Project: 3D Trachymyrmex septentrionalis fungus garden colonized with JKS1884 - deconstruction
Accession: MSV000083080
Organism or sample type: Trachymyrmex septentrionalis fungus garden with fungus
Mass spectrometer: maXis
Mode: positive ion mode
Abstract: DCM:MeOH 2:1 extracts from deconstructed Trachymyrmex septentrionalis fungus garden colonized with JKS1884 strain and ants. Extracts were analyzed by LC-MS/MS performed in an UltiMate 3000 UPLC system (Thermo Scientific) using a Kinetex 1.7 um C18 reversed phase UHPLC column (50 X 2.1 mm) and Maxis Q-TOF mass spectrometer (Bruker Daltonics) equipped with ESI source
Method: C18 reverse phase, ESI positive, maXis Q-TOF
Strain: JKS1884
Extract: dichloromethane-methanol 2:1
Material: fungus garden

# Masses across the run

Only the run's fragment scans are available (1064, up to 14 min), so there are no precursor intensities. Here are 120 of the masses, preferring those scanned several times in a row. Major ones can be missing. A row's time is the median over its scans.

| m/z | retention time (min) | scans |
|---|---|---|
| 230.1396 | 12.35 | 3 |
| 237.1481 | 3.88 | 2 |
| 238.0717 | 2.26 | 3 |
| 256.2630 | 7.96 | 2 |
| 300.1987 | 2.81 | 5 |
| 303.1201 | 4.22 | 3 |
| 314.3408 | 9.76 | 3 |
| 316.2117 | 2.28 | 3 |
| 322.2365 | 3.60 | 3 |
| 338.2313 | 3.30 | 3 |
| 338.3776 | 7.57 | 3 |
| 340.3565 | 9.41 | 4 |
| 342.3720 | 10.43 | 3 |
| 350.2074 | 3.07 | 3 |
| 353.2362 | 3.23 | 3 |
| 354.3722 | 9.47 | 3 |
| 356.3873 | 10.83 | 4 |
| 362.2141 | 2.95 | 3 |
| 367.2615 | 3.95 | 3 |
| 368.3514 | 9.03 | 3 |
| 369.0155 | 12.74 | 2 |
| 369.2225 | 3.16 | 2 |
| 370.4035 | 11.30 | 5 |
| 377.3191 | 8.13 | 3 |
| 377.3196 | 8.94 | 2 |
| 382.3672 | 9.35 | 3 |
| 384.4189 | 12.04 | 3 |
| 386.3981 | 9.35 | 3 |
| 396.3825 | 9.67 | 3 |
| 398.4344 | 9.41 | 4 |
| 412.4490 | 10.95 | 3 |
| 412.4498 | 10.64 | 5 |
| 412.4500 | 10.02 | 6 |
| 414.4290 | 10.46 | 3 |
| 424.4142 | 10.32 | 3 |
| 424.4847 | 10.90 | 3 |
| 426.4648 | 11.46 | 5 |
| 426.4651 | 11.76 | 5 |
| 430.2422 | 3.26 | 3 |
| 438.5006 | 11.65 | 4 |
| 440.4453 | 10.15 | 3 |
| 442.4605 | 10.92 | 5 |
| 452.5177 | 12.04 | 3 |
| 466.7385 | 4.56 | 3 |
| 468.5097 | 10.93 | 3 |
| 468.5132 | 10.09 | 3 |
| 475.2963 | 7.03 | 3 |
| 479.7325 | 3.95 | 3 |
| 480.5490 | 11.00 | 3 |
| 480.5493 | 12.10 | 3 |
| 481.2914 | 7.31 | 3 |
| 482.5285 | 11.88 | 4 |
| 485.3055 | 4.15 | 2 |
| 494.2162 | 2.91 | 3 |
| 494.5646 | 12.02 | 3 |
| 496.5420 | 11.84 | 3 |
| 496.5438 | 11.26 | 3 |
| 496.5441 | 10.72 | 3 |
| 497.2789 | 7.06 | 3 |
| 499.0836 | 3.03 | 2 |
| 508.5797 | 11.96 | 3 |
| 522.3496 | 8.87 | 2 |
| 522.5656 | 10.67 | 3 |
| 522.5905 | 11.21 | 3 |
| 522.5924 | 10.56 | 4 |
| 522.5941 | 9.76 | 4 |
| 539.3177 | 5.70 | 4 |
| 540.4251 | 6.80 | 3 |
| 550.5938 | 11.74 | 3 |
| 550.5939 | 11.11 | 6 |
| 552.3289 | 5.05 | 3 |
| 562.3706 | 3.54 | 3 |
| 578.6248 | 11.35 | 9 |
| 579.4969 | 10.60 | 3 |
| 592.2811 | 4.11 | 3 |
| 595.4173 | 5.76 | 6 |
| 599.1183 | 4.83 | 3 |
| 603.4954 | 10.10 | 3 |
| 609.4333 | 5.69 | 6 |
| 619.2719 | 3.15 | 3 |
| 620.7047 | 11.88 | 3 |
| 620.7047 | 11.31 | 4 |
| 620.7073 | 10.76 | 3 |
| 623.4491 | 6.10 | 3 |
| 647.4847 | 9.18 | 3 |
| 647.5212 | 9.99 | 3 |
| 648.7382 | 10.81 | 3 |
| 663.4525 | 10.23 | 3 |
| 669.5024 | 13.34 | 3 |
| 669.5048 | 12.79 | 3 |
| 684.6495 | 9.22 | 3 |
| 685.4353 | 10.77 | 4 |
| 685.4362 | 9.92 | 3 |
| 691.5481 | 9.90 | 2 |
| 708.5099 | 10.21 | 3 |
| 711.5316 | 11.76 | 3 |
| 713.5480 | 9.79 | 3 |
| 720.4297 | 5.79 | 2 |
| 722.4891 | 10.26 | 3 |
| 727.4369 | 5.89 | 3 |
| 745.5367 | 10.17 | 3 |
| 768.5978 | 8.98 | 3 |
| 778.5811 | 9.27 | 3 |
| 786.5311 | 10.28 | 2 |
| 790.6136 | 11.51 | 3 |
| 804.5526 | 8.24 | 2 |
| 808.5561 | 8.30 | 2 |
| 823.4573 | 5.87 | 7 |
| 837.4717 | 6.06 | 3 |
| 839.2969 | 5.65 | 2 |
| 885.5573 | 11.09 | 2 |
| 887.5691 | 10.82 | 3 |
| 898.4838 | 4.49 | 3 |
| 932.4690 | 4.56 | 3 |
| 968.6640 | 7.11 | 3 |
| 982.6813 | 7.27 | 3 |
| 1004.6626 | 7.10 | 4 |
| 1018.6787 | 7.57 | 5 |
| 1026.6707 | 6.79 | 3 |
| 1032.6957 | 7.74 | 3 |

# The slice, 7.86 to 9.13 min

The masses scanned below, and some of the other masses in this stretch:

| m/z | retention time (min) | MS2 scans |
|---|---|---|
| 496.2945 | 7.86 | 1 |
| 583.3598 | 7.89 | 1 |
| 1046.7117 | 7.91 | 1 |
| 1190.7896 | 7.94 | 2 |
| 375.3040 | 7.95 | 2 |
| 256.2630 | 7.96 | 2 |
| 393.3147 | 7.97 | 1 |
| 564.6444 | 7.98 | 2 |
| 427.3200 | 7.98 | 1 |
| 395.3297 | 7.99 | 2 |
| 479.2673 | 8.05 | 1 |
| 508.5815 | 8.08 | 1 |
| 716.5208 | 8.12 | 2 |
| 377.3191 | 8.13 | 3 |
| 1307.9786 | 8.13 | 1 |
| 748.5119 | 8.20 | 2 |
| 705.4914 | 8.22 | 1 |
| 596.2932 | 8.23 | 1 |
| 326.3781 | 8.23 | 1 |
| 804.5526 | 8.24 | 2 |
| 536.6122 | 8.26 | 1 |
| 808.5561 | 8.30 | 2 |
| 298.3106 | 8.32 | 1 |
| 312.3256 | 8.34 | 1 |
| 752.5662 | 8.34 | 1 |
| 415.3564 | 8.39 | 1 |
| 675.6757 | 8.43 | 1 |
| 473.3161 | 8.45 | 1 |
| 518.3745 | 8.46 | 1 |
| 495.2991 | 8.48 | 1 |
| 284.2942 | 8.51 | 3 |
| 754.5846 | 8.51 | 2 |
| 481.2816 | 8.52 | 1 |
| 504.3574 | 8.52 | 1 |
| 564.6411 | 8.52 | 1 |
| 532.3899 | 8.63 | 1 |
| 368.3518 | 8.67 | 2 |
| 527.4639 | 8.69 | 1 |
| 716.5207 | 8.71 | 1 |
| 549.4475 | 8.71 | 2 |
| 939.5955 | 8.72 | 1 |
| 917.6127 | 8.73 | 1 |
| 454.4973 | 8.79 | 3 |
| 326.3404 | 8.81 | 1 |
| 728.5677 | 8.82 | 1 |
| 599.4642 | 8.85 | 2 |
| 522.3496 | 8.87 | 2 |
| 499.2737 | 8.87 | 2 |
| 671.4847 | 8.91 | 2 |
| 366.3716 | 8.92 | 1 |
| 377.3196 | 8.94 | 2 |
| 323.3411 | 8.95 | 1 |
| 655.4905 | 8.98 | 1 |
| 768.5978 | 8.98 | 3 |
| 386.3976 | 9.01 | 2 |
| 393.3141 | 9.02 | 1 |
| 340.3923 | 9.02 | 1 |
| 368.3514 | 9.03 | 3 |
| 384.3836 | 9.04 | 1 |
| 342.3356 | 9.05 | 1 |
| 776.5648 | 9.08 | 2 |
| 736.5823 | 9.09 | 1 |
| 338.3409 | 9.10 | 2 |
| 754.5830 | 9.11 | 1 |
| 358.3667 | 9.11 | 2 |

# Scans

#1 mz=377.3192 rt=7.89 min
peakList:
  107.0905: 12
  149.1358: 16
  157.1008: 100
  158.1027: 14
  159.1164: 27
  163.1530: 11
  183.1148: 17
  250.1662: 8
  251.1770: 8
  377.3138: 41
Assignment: Ion formula probably C28H41+. Estimated probability 0.69.
Peaks: m/z 159.1164 C12H15+; m/z 157.1008 C12H13+

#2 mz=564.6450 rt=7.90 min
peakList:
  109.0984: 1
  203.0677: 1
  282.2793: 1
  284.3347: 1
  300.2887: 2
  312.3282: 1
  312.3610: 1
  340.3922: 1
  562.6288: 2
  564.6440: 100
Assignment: Composition C39H82N+; not identified further. A better scan would help confirm this.

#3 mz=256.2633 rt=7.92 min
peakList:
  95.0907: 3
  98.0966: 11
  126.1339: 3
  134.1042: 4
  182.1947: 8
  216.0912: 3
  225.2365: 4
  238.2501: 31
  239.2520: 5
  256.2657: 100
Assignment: Ion formula probably C16H34NO+.

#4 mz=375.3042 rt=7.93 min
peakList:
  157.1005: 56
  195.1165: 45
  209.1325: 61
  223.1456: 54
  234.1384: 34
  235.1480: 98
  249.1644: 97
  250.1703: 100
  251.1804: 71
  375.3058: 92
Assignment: Ion formula probably C28H39+. A better scan would help confirm this. Estimated probability 0.88.
Peaks: m/z 375.3058 C28H39+ precursor; m/z 251.1804 C19H23+; m/z 249.1644 C19H21+; m/z 235.1480 C18H19+; m/z 209.1325 C16H17+; m/z 195.1165 C15H15+; m/z 157.1005 C12H13+

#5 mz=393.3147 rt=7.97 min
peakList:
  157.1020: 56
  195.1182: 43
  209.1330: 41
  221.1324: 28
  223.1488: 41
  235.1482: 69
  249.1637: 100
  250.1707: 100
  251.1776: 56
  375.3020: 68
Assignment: Ion formula probably C28H41O+. Estimated probability 0.86.
Peaks: m/z 250.1707 C19H22+•; m/z 249.1637 C19H21+; m/z 235.1482 C18H19+; m/z 223.1488 C17H19+; m/z 221.1324 C17H17+; m/z 209.1330 C16H17+; m/z 195.1182 C15H15+; m/z 157.1020 C12H13+

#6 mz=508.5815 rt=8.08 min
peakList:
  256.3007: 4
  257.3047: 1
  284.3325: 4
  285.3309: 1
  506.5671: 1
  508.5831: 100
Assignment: Composition C35H74N+; not identified further. Estimated probability 0.99.
Chance of each structure: N-hexadecyl-N-methyloctadecan-1-amine, CCCCCCCCCCCCCCCCCCN(C)CCCCCCCCCCCCCCCC as [M+H]+, p=10%; dimethyl-octadecyl-pentadecylazanium, CCCCCCCCCCCCCCCCCC[N+](C)(C)CCCCCCCCCCCCCCC as [M]+, p=5%; something else, p=85%
Peaks: m/z 508.5831 C35H74N+ precursor; m/z 284.3325 C19H42N+; m/z 256.3007 C17H38N+

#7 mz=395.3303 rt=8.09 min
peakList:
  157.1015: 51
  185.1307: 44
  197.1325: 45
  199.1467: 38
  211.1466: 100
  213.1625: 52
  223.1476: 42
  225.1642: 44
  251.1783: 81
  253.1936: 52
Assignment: Ion formula probably C28H43O+. Another ion of the same compound would help confirm this.

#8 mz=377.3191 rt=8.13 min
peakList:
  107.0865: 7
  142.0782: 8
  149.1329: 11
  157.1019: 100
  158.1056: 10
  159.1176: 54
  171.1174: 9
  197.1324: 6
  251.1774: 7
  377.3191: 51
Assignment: Ion formula probably C28H41+. Estimated probability 0.75.
Peaks: m/z 377.3191 C28H41+ precursor; m/z 197.1324 C15H17+; m/z 171.1174 C13H15+; m/z 159.1176 C12H15+; m/z 157.1019 C12H13+; m/z 149.1329 C11H17+; m/z 107.0865 C8H11+

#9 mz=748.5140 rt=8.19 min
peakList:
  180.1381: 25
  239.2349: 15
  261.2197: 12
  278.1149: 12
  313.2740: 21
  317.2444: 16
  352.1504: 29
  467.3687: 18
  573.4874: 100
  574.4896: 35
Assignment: Ion formula probably C39H75NO10P+. Estimated probability 0.55.
Peaks: m/z 573.4874 C37H65O4+; m/z 352.1504 C18H24O7+•; m/z 313.2740 C19H37O3+; m/z 278.1149 C11H21NO5P+; m/z 180.1381 C11H18NO+

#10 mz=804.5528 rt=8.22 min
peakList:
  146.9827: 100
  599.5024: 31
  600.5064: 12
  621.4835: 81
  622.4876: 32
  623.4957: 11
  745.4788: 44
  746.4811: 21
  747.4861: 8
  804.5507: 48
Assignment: A weak lead: PC 36:4, C44H80NO8P, [M+Na]+. Estimated probability 0.59.
Peaks: m/z 804.5507 C44H80NNaO8P+ precursor; m/z 745.4788 C41H71NaO8P+ (C3H9N lost); m/z 146.9827 C2H5NaO4P+

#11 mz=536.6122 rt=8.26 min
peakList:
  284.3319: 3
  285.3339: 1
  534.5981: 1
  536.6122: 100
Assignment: Composition C37H78N+; not identified further. Estimated probability 0.99.
Chance of each structure: N-methyl-N-octadecyloctadecan-1-amine, CCCCCCCCCCCCCCCCCCN(C)CCCCCCCCCCCCCCCCCC as [M+H]+, p=41%; heptadecyl-dimethyl-octadecylazanium, CCCCCCCCCCCCCCCCCC[N+](C)(C)CCCCCCCCCCCCCCCCC as [M]+, p=19%; something else, p=40%
Peaks: m/z 536.6122 C37H78N+ precursor; m/z 284.3319 C19H42N+

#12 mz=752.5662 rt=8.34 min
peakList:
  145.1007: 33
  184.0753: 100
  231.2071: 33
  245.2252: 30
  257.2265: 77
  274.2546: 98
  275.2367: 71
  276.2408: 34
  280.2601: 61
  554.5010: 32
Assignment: Small ions: 145.1007 C11H13+. Formula: undetermined. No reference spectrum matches.

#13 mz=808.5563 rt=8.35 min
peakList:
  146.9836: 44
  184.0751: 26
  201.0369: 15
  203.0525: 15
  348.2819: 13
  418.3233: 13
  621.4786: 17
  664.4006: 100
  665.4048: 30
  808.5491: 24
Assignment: A weak lead: HexCer 37:3;O5, C43H79NO11, [M+Na]+. A better scan would help confirm this. Estimated probability 0.71.
Peaks: m/z 664.4006 C34H59NNaO10+; m/z 348.2819 C26H36+•; m/z 203.0525 C6H12NaO6+; m/z 201.0369 C6H10NaO6+; m/z 184.0751 C12H10NO+

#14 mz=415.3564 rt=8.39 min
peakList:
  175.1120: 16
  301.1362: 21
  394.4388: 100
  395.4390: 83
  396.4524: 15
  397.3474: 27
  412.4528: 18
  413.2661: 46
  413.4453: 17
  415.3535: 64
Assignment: Precursor loses H2O to 397.3474. Formula: undetermined. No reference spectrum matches.

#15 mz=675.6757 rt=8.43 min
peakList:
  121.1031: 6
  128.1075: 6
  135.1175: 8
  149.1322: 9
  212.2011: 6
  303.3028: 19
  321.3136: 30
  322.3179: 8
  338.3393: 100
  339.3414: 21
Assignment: Composition C44H87N2O2+; not identified further. Another ion of the same compound would help confirm this.

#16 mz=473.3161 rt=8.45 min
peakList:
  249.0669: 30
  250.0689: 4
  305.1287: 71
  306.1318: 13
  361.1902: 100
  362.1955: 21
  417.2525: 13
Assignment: Candidate ion formulas, none certain: C31H41N2O2+ 0.39. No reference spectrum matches.

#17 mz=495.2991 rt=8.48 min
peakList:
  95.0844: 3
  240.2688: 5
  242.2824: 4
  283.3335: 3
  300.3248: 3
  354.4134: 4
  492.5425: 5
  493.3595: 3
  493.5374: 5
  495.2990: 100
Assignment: Composition C29H45NaO3P+; not identified further. Another ion of the same compound would help confirm this.

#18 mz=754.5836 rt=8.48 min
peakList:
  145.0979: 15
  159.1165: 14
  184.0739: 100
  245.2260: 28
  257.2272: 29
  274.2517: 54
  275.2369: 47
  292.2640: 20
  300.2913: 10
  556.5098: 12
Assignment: Small ions: 159.1165 C12H15+. Formula: undetermined. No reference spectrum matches.

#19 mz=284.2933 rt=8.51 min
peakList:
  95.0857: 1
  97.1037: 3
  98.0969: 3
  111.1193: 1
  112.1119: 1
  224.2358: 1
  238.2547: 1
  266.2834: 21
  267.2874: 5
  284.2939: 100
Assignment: Ion C18H38NO+, likely [M+H]+ of C18H37NO; structure open. Estimated probability 0.97.
Chance of each structure for C18H37NO [M+H]+: N-octadecylidenehydroxylamine, CCCCCCCCCCCCCCCCCC=NO, p=32%; N-octadecan-2-ylidenehydroxylamine, CCCCCCCCCCCCCCCCC(C)=NO, p=13%; something else, p=55%
Peaks: m/z 284.2939 C18H38NO+ precursor; m/z 266.2834 C18H36N+ (H2O lost); m/z 238.2547 C16H32N+ (C2H6O lost); m/z 112.1119 C7H14N+; m/z 98.0969 C6H12N+; m/z 95.0857 C7H11+

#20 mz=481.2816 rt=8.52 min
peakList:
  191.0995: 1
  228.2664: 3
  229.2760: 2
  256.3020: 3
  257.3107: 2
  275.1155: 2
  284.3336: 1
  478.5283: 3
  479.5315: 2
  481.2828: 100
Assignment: Ion formula probably C28H43NaO3P+. Another ion of the same compound would help confirm this.

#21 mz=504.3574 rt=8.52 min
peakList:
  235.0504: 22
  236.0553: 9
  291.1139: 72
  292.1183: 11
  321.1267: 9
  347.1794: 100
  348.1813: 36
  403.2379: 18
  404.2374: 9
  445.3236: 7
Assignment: [M+NH4]+ of C30H47O3P; best candidate, uncertain: bis(2,4-ditert-butylphenyl) ethyl phosphite, CCOP(Oc1ccc(C(C)(C)C)cc1C(C)(C)C)Oc1ccc(C(C)(C)C)cc1C(C)(C)C. A better scan would help confirm this. Estimated probability 0.57.
Chance of each structure for C30H47O3P [M+NH4]+: bis(2,4-ditert-butylphenyl) ethyl phosphite, CCOP(Oc1ccc(C(C)(C)C)cc1C(C)(C)C)Oc1ccc(C(C)(C)C)cc1C(C)(C)C, p=57%; something else, p=43%
Peaks: m/z 404.2374 C23H35NO3P+; m/z 347.1794 C20H28O3P+; m/z 291.1139 C16H20O3P+

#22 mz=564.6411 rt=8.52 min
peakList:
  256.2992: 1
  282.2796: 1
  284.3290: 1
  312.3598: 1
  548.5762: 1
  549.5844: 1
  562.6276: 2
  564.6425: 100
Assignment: Composition C39H82N+; not identified further. A better scan would help confirm this.

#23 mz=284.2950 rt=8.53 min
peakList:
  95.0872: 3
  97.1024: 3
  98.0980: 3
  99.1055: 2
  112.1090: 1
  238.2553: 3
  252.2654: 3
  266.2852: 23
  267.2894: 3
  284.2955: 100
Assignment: Ion formula probably C18H38NO+. A better scan would help confirm this. Estimated probability 0.84.
Peaks: m/z 284.2955 C18H38NO+ precursor; m/z 266.2852 C18H36N+ (H2O lost)

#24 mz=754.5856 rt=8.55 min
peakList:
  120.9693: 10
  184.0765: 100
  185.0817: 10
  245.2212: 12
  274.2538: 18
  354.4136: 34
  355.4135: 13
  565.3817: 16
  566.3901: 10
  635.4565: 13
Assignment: A weak lead: SM 37:5;O2, C42H77N2O6P, [M+NH4]+. Estimated probability 0.58.
Peaks: m/z 274.2538 C19H32N+; m/z 184.0765 C12H10NO+; m/z 120.9693 C2H2O4P+

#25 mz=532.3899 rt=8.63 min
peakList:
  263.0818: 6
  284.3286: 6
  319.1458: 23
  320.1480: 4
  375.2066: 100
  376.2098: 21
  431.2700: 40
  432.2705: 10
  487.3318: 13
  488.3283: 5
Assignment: Ion formula probably C32H55NO3P+. A better scan would help confirm this.

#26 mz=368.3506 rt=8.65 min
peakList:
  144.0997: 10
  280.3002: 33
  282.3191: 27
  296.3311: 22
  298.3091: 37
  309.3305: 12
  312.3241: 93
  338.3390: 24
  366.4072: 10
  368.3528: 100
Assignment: Ion formula probably C23H46NO2+. A better scan would help confirm this.

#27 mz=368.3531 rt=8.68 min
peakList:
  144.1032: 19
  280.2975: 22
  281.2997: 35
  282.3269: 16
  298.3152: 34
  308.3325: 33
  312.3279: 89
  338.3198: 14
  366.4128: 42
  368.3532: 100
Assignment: Ion formula probably C23H46NO2+. A better scan would help confirm this.

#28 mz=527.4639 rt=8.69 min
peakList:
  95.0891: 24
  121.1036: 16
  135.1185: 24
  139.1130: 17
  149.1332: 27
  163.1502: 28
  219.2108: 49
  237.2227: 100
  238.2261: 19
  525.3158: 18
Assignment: Small ions: 149.1332 C11H17+. Candidate ion formulas, none certain: C32H63O5+ 0.21. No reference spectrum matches.

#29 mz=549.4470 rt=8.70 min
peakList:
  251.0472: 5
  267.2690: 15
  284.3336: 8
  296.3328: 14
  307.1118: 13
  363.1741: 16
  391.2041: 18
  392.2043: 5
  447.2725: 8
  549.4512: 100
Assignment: Composition C32H62NaO5+; not identified further. Another ion of the same compound would help confirm this.

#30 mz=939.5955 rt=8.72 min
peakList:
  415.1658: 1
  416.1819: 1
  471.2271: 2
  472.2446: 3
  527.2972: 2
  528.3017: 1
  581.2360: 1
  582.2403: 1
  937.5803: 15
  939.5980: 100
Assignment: Ion formula probably C56H84NaO10+. Another ion of the same compound would help confirm this.

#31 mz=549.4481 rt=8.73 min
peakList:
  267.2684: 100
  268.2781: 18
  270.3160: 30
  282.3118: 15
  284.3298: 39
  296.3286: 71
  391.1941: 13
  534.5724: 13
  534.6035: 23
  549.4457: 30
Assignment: Ion formula probably C32H62NaO5+. Another ion of the same compound would help confirm this.

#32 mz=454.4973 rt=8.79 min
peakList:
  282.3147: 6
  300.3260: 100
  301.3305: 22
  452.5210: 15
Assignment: Ion formula probably C30H64NO+. Estimated probability 0.81.
Peaks: m/z 300.3260 C19H42NO+; m/z 282.3147 C19H40N+

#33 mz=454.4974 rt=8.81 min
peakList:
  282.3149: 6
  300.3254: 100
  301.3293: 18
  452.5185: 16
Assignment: Ion formula probably C30H64NO+. Estimated probability 0.81.
Peaks: m/z 300.3254 C19H42NO+; m/z 282.3149 C19H40N+

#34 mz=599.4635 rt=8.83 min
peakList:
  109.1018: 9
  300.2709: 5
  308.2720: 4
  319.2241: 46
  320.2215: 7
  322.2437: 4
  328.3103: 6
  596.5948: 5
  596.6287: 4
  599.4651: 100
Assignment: Ion C36H64NaO5+, likely [M+Na]+ of C36H64O5; structure open. A better scan would help confirm this. Estimated probability 0.71.
Peaks: m/z 599.4651 C36H64NaO5+ precursor; m/z 319.2241 C18H32NaO3+; m/z 109.1018 C8H13+

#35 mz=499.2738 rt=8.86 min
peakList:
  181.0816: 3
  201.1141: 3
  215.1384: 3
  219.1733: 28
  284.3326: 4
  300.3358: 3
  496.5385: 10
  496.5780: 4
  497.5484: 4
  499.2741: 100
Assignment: Formula: undetermined. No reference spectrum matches.

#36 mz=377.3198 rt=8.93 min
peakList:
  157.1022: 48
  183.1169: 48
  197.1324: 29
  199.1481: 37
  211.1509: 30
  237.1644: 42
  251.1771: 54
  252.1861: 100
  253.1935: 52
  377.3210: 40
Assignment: Ion formula probably C28H41+. A better scan would help confirm this.

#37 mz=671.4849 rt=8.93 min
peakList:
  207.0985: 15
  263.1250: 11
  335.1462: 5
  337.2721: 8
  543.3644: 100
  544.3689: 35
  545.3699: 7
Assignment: Formula: undetermined. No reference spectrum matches.

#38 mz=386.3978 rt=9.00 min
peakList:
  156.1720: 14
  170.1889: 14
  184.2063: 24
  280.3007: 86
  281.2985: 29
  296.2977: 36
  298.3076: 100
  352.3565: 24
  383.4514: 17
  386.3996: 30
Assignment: Ion formula probably C24H52NO2+. A better scan would help confirm this.

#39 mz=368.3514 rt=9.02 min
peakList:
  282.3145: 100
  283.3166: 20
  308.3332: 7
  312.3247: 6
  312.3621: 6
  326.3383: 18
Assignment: Ion formula probably C23H46NO2+. A better scan would help confirm this. Estimated probability 0.82.
Peaks: m/z 312.3621 C21H46N+ (C2O2 lost); m/z 308.3332 C21H42N+ (C2H4O2 lost); m/z 282.3145 C19H40N+ (C4H6O2 lost)

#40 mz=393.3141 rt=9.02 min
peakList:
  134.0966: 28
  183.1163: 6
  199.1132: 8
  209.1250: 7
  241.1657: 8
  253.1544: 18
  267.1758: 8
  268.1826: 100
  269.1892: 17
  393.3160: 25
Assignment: Ion formula probably C28H41O+. Estimated probability 0.79.
Chance of each structure: 1alpha,25-dihydroxyvitamin D2, C=C1C(=CC=C2CCCC3(C)C2CCC3C(C)C=CC(C)C(C)(C)O)CC(O)CC1O as [M+H-2H2O]+, p=22%; ergosta-7,9(11),22-trien-3beta,5beta,6beta-triol, CC(C)C(C)C=CC(C)C1CCC2C3=CC(O)C4(O)CC(O)CCC4(C)C3=CCC21C as [M+H-2H2O]+, p=7%; C=C(C=CC(C)C1CCC2C3=CC=C4CCCCC4(C)C3CCC21C)C(C)C=O as [M+H]+, p=5%; something else, p=66%
Peaks: m/z 393.3160 C28H41O+ precursor; m/z 269.1892 C19H25O+; m/z 268.1826 C19H24O+•; m/z 267.1758 C19H23O+; m/z 199.1132 C14H15O+; m/z 183.1163 C14H15+

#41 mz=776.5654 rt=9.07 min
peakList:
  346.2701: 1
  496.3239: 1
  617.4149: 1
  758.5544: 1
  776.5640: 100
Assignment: A weak lead: HexCer 37:3;O3, C43H79NO9, [M+Na]+. A better scan would help confirm this. Estimated probability 0.65.
Peaks: m/z 776.5640 C43H79NNaO9+ precursor; m/z 758.5544 C43H77NNaO8+ (H2O lost); m/z 496.3239 C25H47NNaO7+

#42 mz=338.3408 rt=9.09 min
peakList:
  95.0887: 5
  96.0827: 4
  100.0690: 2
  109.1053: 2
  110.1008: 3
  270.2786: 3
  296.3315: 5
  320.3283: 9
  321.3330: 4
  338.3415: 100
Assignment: Ion formula probably C22H44NO+.

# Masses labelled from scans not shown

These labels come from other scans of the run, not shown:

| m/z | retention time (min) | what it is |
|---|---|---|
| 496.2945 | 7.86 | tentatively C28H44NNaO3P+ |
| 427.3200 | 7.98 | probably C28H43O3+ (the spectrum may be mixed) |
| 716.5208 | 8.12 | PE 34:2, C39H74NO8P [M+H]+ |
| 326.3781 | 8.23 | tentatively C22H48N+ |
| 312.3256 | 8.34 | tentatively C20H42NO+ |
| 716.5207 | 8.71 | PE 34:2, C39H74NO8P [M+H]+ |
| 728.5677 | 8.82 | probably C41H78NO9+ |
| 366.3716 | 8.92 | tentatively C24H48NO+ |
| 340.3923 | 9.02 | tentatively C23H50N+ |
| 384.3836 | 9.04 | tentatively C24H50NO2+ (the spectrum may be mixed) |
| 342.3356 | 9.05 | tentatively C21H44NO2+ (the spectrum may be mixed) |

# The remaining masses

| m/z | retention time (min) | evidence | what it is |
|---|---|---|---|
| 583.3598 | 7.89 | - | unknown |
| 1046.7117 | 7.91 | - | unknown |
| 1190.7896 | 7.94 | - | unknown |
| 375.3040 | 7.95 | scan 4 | tentatively C28H39+ |
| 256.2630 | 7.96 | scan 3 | tentatively C16H34NO+ |
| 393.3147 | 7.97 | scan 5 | tentatively C28H41O+ |
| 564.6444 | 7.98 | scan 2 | probably C39H82N+ |
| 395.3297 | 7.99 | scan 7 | tentatively C28H43O+ |
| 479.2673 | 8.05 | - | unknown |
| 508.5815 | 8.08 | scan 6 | C35H74N+ |
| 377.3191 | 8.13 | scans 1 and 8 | tentatively C28H41+ |
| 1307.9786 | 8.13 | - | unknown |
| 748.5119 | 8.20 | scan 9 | tentatively C39H75NO10P+ |
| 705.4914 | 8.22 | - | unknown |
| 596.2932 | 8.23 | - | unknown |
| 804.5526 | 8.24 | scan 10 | tentatively PC 36:4, C44H80NO8P [M+Na]+ |
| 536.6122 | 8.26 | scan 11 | C37H78N+ |
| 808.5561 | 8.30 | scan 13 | tentatively HexCer 37:3;O5, C43H79NO11 [M+Na]+ |
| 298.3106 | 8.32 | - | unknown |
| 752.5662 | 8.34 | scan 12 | unknown |
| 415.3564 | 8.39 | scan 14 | unknown |
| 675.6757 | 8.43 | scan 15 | probably C44H87N2O2+ |
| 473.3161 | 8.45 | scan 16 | unknown |
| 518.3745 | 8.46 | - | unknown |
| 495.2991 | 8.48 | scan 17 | probably C29H45NaO3P+ |
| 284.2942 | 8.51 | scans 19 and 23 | probably C18H37NO [M+H]+ |
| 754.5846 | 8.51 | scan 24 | tentatively SM 37:5;O2, C42H77N2O6P [M+NH4]+ |
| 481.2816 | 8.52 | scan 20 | tentatively C28H43NaO3P+ |
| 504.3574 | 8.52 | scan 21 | tentatively bis(2,4-ditert-butylphenyl) ethyl phosphite, C30H47O3P [M+NH4]+, usually a lab contaminant |
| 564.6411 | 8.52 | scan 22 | probably C39H82N+ |
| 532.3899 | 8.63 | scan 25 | tentatively C32H55NO3P+ |
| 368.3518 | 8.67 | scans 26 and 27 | tentatively C23H46NO2+ |
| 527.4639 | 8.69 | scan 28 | unknown |
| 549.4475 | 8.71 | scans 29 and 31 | probably C32H62NaO5+ |
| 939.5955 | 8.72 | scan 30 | tentatively C56H84NaO10+ |
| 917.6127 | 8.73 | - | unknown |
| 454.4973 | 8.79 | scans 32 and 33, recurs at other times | tentatively C30H64NO+ (perhaps background, or a peak's tail) |
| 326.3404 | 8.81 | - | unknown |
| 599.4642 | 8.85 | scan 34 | probably C36H64O5 [M+Na]+ |
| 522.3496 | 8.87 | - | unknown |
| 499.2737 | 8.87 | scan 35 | unknown |
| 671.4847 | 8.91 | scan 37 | unknown |
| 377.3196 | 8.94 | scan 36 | tentatively C28H41+ |
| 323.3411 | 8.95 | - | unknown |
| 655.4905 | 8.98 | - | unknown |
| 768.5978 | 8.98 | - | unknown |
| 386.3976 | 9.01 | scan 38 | tentatively C24H52NO2+ |
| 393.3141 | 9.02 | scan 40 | tentatively C28H41O+ |
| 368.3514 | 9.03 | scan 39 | tentatively C23H46NO2+ |
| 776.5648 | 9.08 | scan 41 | tentatively HexCer 37:3;O3, C43H79NO9 [M+Na]+ |
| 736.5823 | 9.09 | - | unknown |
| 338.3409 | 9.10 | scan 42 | tentatively C22H44NO+ |
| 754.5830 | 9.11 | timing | probably [M+H]+ of the molecule that gives 776.5648 (tentatively HexCer 37:3;O3) |
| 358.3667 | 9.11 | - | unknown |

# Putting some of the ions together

- At 9.08 min, 2 masses probably come from one molecule, tentatively HexCer 37:3;O3 (C43H79NO9): 776.5648 [M+Na]+ and 754.5830 [M+H]+.